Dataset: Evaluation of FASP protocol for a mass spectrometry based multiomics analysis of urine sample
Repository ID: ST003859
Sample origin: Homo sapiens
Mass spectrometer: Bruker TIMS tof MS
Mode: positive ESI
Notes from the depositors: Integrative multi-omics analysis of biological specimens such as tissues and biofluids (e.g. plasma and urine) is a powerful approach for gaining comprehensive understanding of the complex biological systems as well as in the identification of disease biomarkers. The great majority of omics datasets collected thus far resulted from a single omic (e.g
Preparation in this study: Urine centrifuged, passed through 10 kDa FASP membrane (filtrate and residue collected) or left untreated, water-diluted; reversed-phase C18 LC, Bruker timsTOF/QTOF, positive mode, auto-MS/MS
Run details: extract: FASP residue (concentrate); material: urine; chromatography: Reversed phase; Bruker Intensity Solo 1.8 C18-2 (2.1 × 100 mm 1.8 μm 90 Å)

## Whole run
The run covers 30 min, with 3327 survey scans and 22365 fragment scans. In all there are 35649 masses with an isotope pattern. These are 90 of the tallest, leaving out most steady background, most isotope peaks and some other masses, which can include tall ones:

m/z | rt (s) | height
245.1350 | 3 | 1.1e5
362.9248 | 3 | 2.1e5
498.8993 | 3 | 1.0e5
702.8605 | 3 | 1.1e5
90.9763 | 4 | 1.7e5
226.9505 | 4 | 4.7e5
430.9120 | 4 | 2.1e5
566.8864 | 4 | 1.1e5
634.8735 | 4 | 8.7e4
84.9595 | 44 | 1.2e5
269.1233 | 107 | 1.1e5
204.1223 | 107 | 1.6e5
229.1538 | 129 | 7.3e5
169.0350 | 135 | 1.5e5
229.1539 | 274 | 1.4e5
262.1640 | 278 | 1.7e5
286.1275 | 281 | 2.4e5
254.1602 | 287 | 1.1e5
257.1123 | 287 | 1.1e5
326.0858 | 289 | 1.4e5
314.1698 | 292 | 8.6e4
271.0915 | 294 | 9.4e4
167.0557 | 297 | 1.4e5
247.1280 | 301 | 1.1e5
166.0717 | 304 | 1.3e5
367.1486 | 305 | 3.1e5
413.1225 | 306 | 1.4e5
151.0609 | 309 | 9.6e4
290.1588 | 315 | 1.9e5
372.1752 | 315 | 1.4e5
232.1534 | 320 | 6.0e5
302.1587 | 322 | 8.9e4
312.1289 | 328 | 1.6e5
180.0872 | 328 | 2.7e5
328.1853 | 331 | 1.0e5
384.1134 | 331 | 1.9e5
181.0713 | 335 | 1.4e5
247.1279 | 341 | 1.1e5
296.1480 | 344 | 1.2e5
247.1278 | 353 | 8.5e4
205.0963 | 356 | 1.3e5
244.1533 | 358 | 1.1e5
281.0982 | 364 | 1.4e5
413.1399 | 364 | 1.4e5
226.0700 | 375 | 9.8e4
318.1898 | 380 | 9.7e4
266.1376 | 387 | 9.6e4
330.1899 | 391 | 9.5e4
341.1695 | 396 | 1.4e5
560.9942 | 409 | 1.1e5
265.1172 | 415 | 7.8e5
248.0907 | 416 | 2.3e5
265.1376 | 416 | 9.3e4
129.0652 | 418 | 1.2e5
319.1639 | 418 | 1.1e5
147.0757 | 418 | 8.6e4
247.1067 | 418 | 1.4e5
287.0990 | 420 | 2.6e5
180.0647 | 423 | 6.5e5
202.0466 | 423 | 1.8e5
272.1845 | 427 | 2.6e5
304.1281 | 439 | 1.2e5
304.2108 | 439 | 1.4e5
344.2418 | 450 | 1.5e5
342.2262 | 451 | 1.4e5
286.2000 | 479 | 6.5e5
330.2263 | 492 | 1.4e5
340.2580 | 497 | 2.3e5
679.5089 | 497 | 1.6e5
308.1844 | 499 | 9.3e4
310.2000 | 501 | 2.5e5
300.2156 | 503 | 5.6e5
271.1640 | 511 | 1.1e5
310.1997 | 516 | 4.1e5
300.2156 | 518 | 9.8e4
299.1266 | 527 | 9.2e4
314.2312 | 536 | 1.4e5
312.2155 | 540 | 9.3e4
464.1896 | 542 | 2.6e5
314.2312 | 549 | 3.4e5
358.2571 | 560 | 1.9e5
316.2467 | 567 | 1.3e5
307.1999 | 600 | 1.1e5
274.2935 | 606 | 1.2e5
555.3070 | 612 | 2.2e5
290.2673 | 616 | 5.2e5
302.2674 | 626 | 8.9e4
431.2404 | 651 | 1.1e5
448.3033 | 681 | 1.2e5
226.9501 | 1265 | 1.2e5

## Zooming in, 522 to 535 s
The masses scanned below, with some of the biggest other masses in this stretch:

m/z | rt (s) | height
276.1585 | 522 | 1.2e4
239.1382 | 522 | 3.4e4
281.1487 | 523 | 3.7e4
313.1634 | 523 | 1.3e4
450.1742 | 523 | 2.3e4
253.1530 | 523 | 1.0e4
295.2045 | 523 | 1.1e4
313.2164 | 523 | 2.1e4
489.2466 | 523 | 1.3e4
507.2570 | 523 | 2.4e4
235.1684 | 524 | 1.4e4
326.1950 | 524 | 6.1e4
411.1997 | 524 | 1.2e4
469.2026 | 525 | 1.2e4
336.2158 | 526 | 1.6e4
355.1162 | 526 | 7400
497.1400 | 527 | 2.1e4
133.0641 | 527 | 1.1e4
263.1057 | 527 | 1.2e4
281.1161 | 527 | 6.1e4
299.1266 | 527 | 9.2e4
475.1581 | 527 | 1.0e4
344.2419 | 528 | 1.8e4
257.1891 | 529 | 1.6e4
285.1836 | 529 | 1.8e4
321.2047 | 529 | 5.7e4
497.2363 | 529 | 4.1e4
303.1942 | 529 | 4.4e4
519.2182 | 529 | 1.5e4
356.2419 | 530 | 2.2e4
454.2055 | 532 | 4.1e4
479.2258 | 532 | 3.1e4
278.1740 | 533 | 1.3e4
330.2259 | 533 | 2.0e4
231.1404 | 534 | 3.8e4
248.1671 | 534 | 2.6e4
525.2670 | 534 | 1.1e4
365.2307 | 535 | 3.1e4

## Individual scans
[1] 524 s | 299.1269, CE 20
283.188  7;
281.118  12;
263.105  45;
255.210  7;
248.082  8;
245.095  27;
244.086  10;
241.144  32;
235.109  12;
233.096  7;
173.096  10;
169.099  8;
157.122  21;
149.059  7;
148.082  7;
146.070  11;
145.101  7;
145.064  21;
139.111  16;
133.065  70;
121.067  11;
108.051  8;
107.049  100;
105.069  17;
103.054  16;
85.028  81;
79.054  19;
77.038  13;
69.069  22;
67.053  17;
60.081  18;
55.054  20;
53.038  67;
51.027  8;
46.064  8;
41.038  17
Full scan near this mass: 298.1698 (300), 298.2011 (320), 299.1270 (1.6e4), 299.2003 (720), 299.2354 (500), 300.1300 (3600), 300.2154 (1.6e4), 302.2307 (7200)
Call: Likely Enterolactone, O=C1OCC(Cc2cccc(O)c2)C1Cc1cccc(O)c1 (C18H18O4, [M+H]+).
Annotated peaks: 41.038: C3H5+; 53.038: C4H5+; 55.054: C4H7+; 67.053: C5H7+; 69.069: C5H9+; 77.038: C6H5+ phenyl; 79.054: C6H7+; 85.028: C4H5O2+; 103.054: C8H7+ loss of C10H12O4; 105.069: C8H9+ loss of C10H10O4; 107.049: C7H7O+ (*Cc1cccc(O)c1); 133.065: C9H9O+ loss of C9H10O3; 145.064: C10H9O+ loss of C8H10O3; 145.101: C11H13+ loss of C7H6O4; 149.059: C9H9O2+ loss of C9H10O2; 173.096: C12H13O+ loss of C6H6O3; 245.095: C18H13O+ loss of 3 H2O; 263.105: C18H15O2+ loss of 2 H2O
Candidates for C18H18O4 [M+H]+, with the chance of each: Enterolactone, O=C1OCC(Cc2cccc(O)c2)C1Cc1cccc(O)c1 0.77; 4,5-bis[(3-hydroxyphenyl)methyl]oxolan-3-one, O=C1COC(Cc2cccc(O)c2)C1Cc1cccc(O)c1 0.09; none of these 0.14

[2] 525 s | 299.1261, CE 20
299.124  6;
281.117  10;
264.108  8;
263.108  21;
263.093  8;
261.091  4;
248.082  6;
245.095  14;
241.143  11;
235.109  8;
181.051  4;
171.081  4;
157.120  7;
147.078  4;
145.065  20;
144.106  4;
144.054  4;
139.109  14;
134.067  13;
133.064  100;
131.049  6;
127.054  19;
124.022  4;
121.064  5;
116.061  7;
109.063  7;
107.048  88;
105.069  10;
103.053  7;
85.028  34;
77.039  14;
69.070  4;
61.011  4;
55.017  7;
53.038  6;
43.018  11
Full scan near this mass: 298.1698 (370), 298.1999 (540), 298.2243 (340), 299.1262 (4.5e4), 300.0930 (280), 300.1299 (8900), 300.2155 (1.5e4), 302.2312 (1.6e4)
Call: [M+H]+ of C18H18O4; probably Enterolactone, O=C1OCC(Cc2cccc(O)c2)C1Cc1cccc(O)c1 or a near isomer.
Annotated peaks: 43.018: C2H3O+; 53.038: C4H5+; 55.017: C3H3O+; 69.070: C5H9+; 77.039: C6H5+; 85.028: C4H5O2+; 105.069: C8H9+ loss of C10H10O4; 107.048: C7H7O+ loss of C11H12O3; 121.064: C8H9O+ loss of C10H10O3; 127.054: C10H7+ loss of C8H12O4; 131.049: C9H7O+ loss of C9H12O3; 133.064: C9H9O+ loss of C9H10O3; 145.065: C10H9O+ loss of C8H10O3; 245.095: C18H13O+ loss of 3 H2O; 299.124: C18H19O4+ (precursor)
Candidates for C18H18O4 [M+H]+, with the chance of each: Enterolactone, O=C1OCC(Cc2cccc(O)c2)C1Cc1cccc(O)c1 0.24; 4,5-bis[(3-hydroxyphenyl)methyl]oxolan-3-one, O=C1COC(Cc2cccc(O)c2)C1Cc1cccc(O)c1 0.04; none of these 0.72

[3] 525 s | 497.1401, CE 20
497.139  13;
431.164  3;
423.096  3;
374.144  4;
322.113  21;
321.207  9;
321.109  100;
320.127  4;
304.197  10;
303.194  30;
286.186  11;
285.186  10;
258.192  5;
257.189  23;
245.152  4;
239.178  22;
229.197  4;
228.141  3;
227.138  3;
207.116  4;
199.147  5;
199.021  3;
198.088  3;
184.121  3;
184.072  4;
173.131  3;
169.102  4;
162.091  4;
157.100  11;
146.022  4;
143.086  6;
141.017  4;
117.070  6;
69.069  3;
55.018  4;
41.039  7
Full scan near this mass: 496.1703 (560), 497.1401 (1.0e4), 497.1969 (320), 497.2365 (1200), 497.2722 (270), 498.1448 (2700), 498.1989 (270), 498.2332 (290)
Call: Best ion formula, uncertain: C24H26NaO10+. A better scan would help confirm this.
Annotated peaks: 41.039: C3H5+; 55.018: C3H3O+; 157.100: C12H13+; 199.147: C15H19+; 207.116: C16H15+; 239.178: C18H23+; 321.109: C18H18NaO4+ loss of C6H8O6; 497.139: C24H26NaO10+ (precursor)

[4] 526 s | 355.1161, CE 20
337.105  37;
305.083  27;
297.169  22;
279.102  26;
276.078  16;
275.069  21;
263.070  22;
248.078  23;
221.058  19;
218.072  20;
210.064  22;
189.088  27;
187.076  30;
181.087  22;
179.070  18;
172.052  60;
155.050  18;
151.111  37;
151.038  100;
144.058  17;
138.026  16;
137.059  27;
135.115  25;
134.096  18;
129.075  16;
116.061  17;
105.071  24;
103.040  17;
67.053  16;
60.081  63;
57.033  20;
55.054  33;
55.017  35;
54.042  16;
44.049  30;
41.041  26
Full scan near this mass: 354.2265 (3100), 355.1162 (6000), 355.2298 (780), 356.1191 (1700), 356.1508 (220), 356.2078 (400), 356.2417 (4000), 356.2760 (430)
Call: The ion is C20H19O6+.

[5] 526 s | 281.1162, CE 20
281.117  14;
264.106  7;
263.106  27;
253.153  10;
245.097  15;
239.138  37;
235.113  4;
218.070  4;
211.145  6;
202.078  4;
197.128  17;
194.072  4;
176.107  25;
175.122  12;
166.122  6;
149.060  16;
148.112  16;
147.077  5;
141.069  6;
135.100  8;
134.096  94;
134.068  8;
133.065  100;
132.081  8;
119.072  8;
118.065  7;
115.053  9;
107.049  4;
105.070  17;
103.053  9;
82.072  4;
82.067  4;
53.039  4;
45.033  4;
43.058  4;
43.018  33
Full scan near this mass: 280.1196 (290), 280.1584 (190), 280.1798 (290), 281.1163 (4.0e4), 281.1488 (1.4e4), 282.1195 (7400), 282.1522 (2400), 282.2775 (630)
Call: Comes out with scan 1, and together they fit one molecule, C18H18O4, as [M+H]+ there and [M+H-H2O]+ here. The ion is then C18H17O3+.

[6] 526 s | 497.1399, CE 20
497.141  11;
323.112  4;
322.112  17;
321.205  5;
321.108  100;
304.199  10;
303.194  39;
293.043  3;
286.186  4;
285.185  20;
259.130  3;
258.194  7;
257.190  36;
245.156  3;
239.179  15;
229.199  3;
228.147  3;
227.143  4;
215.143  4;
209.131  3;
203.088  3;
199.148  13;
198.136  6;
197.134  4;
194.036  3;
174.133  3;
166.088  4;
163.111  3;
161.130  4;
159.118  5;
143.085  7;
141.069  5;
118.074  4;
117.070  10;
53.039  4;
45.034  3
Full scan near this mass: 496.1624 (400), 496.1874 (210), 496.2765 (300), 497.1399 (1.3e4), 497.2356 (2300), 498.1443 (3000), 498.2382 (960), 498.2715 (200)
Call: Best ion formula, uncertain: C24H26NaO10+. A better scan would help confirm this.
Annotated peaks: 117.070: C9H9+; 141.069: C11H9+; 143.085: C11H11+; 199.148: C15H19+; 239.179: C18H23+; 321.108: C18H18NaO4+ loss of C6H8O6; 497.141: C24H26NaO10+ (precursor)

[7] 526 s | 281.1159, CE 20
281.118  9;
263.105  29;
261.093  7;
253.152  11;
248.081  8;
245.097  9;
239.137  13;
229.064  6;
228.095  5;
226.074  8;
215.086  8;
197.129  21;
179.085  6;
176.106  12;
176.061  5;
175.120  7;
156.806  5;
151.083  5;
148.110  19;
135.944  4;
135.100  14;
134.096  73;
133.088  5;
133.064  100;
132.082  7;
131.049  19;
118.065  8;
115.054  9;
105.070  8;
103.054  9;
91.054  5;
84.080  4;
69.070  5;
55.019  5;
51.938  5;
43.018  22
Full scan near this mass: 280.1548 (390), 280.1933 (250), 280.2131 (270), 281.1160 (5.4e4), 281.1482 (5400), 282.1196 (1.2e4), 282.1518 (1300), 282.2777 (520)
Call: Comes out with scan 1, and the two masses fit one molecule, C18H18O4, as [M+H]+ there and [M+H-H2O]+ here. The ion is then C18H17O3+.
Annotated peaks: 43.018: C2H3O+; 69.070: C5H9+; 91.054: C7H7+ loss of C11H10O3; 103.054: C8H7+ loss of C10H10O3; 105.070: C8H9+ loss of C10H8O3; 115.054: C9H7+ loss of C9H10O3; 131.049: C9H7O+ loss of C9H10O2; 133.064: C9H9O+ loss of C9H8O2; 179.085: C14H11+ loss of C4H6O3; 229.064: C17H9O+; 263.105: C18H15O2+ loss of H2O; 281.118: C18H17O3+ (precursor)

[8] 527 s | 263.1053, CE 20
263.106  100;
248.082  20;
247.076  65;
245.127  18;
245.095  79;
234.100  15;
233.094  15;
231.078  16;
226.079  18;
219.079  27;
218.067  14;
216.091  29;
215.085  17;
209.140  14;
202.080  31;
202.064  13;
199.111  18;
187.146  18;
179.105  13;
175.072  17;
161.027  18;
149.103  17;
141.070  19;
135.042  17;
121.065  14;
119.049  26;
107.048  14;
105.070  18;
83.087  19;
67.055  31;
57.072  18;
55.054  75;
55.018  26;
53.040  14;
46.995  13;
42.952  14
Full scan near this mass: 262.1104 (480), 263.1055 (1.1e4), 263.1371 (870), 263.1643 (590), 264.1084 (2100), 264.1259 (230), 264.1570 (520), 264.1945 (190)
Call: Appears at about the same time as scan 1, which has this ion among its fragments, so it may be a piece formed before the scan. Going by this scan only: Best ion formula, uncertain: C18H15O2+.

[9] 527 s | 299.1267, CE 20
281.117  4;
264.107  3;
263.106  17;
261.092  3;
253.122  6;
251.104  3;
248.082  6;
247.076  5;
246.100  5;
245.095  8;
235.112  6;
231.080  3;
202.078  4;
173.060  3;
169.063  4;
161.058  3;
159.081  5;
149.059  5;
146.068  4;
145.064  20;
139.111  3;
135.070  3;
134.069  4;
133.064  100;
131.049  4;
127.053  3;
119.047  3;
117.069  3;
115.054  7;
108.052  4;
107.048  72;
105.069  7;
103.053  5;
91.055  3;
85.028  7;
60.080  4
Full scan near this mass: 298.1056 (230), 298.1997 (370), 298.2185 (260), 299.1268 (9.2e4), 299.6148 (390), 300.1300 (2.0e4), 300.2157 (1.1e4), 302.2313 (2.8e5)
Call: Likely Enterolactone, O=C1OCC(Cc2cccc(O)c2)C1Cc1cccc(O)c1 (C18H18O4, [M+H]+).
Annotated peaks: 85.028: C4H5O2+; 103.053: C8H7+ loss of C10H12O4; 105.069: C8H9+ loss of C10H10O4; 107.048: C7H7O+ (*Cc1cccc(O)c1); 115.054: C9H7+ loss of C9H12O4; 133.064: C9H9O+ loss of C9H10O3; 145.064: C10H9O+ loss of C8H10O3; 149.059: C9H9O2+ loss of C9H10O2; 169.063: C12H9O+ loss of C6H10O3; 245.095: C18H13O+ loss of 3 H2O; 253.122: C17H17O2+ loss of CH2O2; 263.106: C18H15O2+ loss of 2 H2O; 281.117: C18H17O3+ loss of H2O
Candidates for C18H18O4 [M+H]+, with the chance of each: Enterolactone, O=C1OCC(Cc2cccc(O)c2)C1Cc1cccc(O)c1 0.87; none of these 0.13

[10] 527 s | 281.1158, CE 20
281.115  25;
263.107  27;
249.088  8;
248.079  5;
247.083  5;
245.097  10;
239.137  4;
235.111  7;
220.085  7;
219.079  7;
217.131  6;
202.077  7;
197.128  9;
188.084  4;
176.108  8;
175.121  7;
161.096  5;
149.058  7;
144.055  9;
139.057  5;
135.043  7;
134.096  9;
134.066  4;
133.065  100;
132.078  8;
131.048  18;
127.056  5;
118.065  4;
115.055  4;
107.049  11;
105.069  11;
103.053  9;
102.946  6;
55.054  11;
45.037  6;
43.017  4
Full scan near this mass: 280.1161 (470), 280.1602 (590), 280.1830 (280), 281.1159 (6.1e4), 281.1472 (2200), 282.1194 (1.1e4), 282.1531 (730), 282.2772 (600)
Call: Comes out with scan 1, and together they fit one molecule, C18H18O4, as [M+H]+ there and [M+H-H2O]+ here. That would make the ion C18H17O3+.
Annotated peaks: 43.017: C2H3O+; 55.054: C4H7+; 103.053: C8H7+ loss of C10H10O3; 105.069: C8H9+ loss of C10H8O3; 107.049: C7H7O+ loss of C11H10O2; 131.048: C9H7O+ loss of C9H10O2; 133.065: C9H9O+ loss of C9H8O2; 135.043: C8H7O2+ loss of C10H10O; 161.096: C11H13O+ loss of C7H4O2; 219.079: C16H11O+ loss of C2H6O2; 235.111: C17H15O+ loss of CH2O2; 263.107: C18H15O2+ loss of H2O; 281.115: C18H17O3+ (precursor)
Candidates for C18H18O4 [M+H-H2O]+, with the chance of each: Enterolactone, O=C1OCC(Cc2cccc(O)c2)C1Cc1cccc(O)c1 0.24; none of these 0.76

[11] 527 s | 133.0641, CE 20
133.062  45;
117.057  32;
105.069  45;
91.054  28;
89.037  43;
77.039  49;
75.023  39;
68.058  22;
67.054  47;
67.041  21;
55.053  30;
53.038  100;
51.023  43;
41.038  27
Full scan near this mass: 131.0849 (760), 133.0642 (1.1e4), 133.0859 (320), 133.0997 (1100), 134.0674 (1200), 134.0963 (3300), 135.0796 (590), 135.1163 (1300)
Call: Elutes with scan 1, whose fragments include this mass, so it may be a piece formed before the scan. Without that clue: Best ion formula, uncertain: C9H9O+.
Annotated peaks: 41.038: C3H5+ loss of C6H4O; 51.023: C4H3+ loss of C5H6O; 53.038: C4H5+ loss of C5H4O; 67.054: C5H7+ loss of C4H2O; 89.037: C7H5+ loss of C2H4O; 91.054: C7H7+ loss of C2H2O; 105.069: C8H9+ loss of CO

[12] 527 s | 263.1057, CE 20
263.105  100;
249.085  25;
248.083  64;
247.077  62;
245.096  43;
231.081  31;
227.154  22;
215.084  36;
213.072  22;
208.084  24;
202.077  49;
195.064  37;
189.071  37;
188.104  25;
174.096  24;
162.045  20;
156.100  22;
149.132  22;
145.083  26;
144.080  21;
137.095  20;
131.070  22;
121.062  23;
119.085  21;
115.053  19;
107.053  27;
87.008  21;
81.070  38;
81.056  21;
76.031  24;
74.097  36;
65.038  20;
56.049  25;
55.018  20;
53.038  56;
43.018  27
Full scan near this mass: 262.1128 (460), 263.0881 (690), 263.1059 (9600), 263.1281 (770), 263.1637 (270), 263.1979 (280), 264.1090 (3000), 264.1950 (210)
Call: Elutes with scan 1, which has this ion among its fragments, so it may be a piece broken off in the ion source. Going by this scan only: Best ion formula, uncertain: C18H15O2+.

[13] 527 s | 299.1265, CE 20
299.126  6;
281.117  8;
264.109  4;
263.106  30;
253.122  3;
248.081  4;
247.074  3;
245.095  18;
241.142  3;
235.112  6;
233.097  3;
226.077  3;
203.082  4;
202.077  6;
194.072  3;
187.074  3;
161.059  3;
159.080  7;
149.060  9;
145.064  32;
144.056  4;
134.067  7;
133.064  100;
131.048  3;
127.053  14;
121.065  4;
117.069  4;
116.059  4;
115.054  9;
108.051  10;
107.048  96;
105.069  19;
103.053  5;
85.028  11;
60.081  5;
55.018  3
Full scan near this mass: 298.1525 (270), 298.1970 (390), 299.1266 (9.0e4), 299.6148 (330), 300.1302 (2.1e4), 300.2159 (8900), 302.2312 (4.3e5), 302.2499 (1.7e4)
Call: Level 3: C18H18O4 | [M+H]+ | Enterolactone or isomer | O=C1OCC(Cc2cccc(O)c2)C1Cc1cccc(O)c1.
Annotated peaks: 105.069: C8H9+ loss of C10H10O4; 107.048: C7H7O+ loss of C11H12O3; 121.065: C8H9O+ loss of C10H10O3; 131.048: C9H7O+ loss of C9H12O3; 133.064: C9H9O+ loss of C9H10O3; 145.064: C10H9O+ loss of C8H10O3; 149.060: C9H9O2+ loss of C9H10O2; 159.080: C11H11O+ loss of C7H8O3; 161.059: C10H9O2+ loss of C8H10O2; 187.074: C12H11O2+ loss of C6H8O2; 245.095: C18H13O+ loss of 3 H2O; 253.122: C17H17O2+ loss of CH2O2; 263.106: C18H15O2+ loss of 2 H2O; 281.117: C18H17O3+ loss of H2O; 299.126: C18H19O4+ (precursor)

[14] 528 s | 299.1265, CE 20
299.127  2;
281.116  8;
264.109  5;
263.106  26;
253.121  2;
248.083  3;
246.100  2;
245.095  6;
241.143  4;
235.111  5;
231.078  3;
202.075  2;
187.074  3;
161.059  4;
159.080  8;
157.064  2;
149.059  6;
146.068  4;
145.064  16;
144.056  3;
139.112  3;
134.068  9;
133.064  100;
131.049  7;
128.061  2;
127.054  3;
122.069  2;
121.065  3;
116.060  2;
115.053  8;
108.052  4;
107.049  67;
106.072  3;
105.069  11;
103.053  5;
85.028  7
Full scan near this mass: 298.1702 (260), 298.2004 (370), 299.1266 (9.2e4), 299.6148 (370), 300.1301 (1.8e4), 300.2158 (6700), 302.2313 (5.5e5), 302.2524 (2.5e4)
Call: Formula C18H18O4, ion [M+H]+. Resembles Enterolactone (O=C1OCC(Cc2cccc(O)c2)C1Cc1cccc(O)c1) but not peak for peak; possibly an isomer.
Annotated peaks: 105.069: C8H9+ loss of C10H10O4; 107.049: C7H7O+ loss of C11H12O3; 121.065: C8H9O+ loss of C10H10O3; 131.049: C9H7O+ loss of C9H12O3; 133.064: C9H9O+ loss of C9H10O3; 145.064: C10H9O+ loss of C8H10O3; 149.059: C9H9O2+ loss of C9H10O2; 159.080: C11H11O+ loss of C7H8O3; 161.059: C10H9O2+ loss of C8H10O2; 187.074: C12H11O2+ loss of C6H8O2; 235.111: C17H15O+ loss of CH2O2 + H2O; 245.095: C18H13O+ loss of 3 H2O; 253.121: C17H17O2+ loss of CH2O2; 263.106: C18H15O2+ loss of 2 H2O; 281.116: C18H17O3+ loss of H2O; 299.127: C18H19O4+ (precursor)

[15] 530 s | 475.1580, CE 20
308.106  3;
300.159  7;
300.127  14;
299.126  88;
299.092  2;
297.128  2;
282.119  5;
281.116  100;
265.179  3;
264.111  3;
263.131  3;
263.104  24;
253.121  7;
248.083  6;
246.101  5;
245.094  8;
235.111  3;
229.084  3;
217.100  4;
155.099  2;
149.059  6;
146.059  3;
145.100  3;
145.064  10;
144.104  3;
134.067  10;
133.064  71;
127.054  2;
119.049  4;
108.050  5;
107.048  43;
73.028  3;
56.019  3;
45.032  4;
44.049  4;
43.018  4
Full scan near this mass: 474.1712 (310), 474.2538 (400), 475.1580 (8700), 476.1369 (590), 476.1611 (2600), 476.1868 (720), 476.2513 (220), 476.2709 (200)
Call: Likely formula C24H26O10 ([M+H]+, ion C24H27O10+).
Annotated peaks: 45.032: C2H5O+; 107.048: C7H7O+; 119.049: C8H7O+; 133.064: C9H9O+; 145.064: C10H9O+; 149.059: C9H9O2+; 217.100: C17H13+; 253.121: C17H17O2+; 281.116: C18H17O3+ loss of C6H10O7; 299.126: C18H19O4+ loss of C6H8O6
Candidates for C24H26O10 [M+H]+, with the chance of each: Enterolactone 3''-glucuronide, O=C1OCC(Cc2cccc(OC3OC(C(=O)O)C(O)C(O)C3O)c2)C1Cc1cccc(O)c1 0.36; Enterolactone 3'-glucuronide, O=C1OCC(Cc2cccc(O)c2)C1Cc1cccc(OC2OC(C(=O)O)C(O)C(O)C2O)c1 0.32; none of these 0.32

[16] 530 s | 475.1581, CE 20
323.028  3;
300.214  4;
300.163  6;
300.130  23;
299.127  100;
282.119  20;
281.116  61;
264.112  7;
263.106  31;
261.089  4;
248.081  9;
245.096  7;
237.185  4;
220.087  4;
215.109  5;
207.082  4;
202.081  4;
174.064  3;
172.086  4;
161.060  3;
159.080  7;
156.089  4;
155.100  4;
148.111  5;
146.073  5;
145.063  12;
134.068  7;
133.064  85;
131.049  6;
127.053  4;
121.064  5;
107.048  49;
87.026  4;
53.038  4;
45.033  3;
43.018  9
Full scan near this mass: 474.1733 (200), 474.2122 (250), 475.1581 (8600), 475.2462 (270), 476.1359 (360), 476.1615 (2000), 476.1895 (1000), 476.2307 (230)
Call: Likely formula C24H26O10 ([M+H]+, ion C24H27O10+). Likely class: Lignan glycosides.
Annotated peaks: 43.018: C2H3O+; 107.048: C7H7O+; 121.064: C8H9O+; 127.053: C10H7+; 131.049: C9H7O+; 133.064: C9H9O+; 159.080: C11H11O+; 263.106: C18H15O2+; 281.116: C18H17O3+ loss of C6H10O7; 299.127: C18H19O4+ loss of C6H8O6
Candidates for C24H26O10 [M+H]+, with the chance of each: Enterolactone 3''-glucuronide, O=C1OCC(Cc2cccc(OC3OC(C(=O)O)C(O)C(O)C3O)c2)C1Cc1cccc(O)c1 0.36; Enterolactone 3'-glucuronide, O=C1OCC(Cc2cccc(O)c2)C1Cc1cccc(OC2OC(C(=O)O)C(O)C(O)C2O)c1 0.32; none of these 0.32

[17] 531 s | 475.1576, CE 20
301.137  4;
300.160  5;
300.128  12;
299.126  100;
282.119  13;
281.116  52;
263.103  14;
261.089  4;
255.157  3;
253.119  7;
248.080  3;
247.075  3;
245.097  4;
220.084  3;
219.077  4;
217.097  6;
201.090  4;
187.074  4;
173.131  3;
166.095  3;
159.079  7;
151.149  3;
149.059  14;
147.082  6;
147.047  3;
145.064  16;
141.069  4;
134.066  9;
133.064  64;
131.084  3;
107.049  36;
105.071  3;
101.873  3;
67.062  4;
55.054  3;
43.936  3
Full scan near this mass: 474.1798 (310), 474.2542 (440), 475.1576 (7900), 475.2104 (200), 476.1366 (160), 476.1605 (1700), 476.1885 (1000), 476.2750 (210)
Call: Likely formula C24H26O10 ([M+H]+, ion C24H27O10+).
Annotated peaks: 107.049: C7H7O+; 133.064: C9H9O+; 141.069: C11H9+; 145.064: C10H9O+; 149.059: C9H9O2+; 159.079: C11H11O+; 201.090: C13H13O2+; 261.089: C18H13O2+; 281.116: C18H17O3+ loss of C6H10O7; 299.126: C18H19O4+ loss of C6H8O6
Candidates for C24H26O10 [M+H]+, with the chance of each: Enterolactone 3''-glucuronide, O=C1OCC(Cc2cccc(OC3OC(C(=O)O)C(O)C(O)C3O)c2)C1Cc1cccc(O)c1 0.36; Enterolactone 3'-glucuronide, O=C1OCC(Cc2cccc(O)c2)C1Cc1cccc(OC2OC(C(=O)O)C(O)C(O)C2O)c1 0.32; none of these 0.32

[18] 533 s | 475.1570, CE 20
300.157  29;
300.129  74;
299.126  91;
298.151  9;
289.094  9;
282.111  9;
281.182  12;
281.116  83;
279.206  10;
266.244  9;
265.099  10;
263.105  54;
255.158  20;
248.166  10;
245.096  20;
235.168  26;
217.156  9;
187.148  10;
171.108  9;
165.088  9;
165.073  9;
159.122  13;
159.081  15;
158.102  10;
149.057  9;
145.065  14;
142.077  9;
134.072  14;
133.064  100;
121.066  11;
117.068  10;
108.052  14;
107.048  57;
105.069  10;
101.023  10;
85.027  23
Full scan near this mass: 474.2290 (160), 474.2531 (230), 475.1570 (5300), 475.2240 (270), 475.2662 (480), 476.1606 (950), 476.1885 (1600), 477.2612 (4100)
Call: Likely formula C24H26O10 ([M+H]+, ion C24H27O10+).
Annotated peaks: 85.027: C4H5O2+; 101.023: C4H5O3+; 105.069: C8H9+; 107.048: C7H7O+; 117.068: C9H9+; 133.064: C9H9O+; 134.072: C9H10O+•; 145.065: C10H9O+; 159.081: C11H11O+; 187.148: C14H19+; 245.096: C18H13O+; 263.105: C18H15O2+; 281.116: C18H17O3+ loss of C6H10O7; 299.126: C18H19O4+ loss of C6H8O6
Candidates for C24H26O10 [M+H]+, with the chance of each: Enterolactone 3''-glucuronide, O=C1OCC(Cc2cccc(OC3OC(C(=O)O)C(O)C(O)C3O)c2)C1Cc1cccc(O)c1 0.36; Enterolactone 3'-glucuronide, O=C1OCC(Cc2cccc(O)c2)C1Cc1cccc(OC2OC(C(=O)O)C(O)C(O)C2O)c1 0.32; none of these 0.32

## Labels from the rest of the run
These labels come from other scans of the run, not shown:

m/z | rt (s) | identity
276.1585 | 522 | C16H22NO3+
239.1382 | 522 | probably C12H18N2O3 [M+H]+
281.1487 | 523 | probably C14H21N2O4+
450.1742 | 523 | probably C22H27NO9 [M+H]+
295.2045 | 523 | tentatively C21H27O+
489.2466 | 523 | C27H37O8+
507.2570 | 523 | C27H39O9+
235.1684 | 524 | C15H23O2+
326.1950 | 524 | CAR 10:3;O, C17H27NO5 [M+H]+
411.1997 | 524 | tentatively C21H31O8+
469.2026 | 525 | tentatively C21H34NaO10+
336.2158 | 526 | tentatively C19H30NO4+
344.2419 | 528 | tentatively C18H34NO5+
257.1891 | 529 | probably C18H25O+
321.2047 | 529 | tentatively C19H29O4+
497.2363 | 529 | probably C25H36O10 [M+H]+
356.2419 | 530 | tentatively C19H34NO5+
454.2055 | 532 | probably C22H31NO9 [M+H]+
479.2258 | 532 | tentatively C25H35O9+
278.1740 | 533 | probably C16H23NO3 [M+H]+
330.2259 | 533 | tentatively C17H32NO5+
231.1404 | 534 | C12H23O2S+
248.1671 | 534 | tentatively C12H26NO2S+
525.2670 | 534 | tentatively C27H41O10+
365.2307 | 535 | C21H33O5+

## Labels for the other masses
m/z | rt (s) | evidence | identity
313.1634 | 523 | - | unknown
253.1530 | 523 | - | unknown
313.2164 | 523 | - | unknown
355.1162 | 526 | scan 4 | probably C20H19O6+
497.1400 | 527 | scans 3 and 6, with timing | probably [M+Na]+ of the molecule that gives 475.1581 (C24H26O10)
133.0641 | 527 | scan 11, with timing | C9H9O+, probably an in-source fragment of the molecule that gives 299.1266 (likely Enterolactone)
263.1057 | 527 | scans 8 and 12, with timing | C18H15O2+, probably an in-source fragment of the molecule that gives 299.1266 (likely Enterolactone)
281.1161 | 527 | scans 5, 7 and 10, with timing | probably [M+H-H2O]+ of the molecule that gives 299.1266 (likely Enterolactone)
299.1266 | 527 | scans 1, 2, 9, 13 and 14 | likely Enterolactone, C18H18O4 [M+H]+
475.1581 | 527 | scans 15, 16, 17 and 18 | probably C24H26O10 [M+H]+
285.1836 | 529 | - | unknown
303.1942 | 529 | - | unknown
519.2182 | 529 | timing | probably [M+Na]+ of the molecule that gives 497.2363 (C25H36O10)

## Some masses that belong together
- At 527 s, 4 masses probably come from one molecule, likely Enterolactone (C18H18O4): 299.1266 [M+H]+, 281.1161 [M+H-H2O]+, 133.0641 fragment and 263.1057 fragment.
- At 527 s, 2 masses probably come from one molecule, C24H26O10: 475.1581 [M+H]+ and 497.1400 [M+Na]+.
- At 529 s, 2 masses probably come from one molecule, C25H36O10: 497.2363 [M+H]+ and 519.2182 [M+Na]+.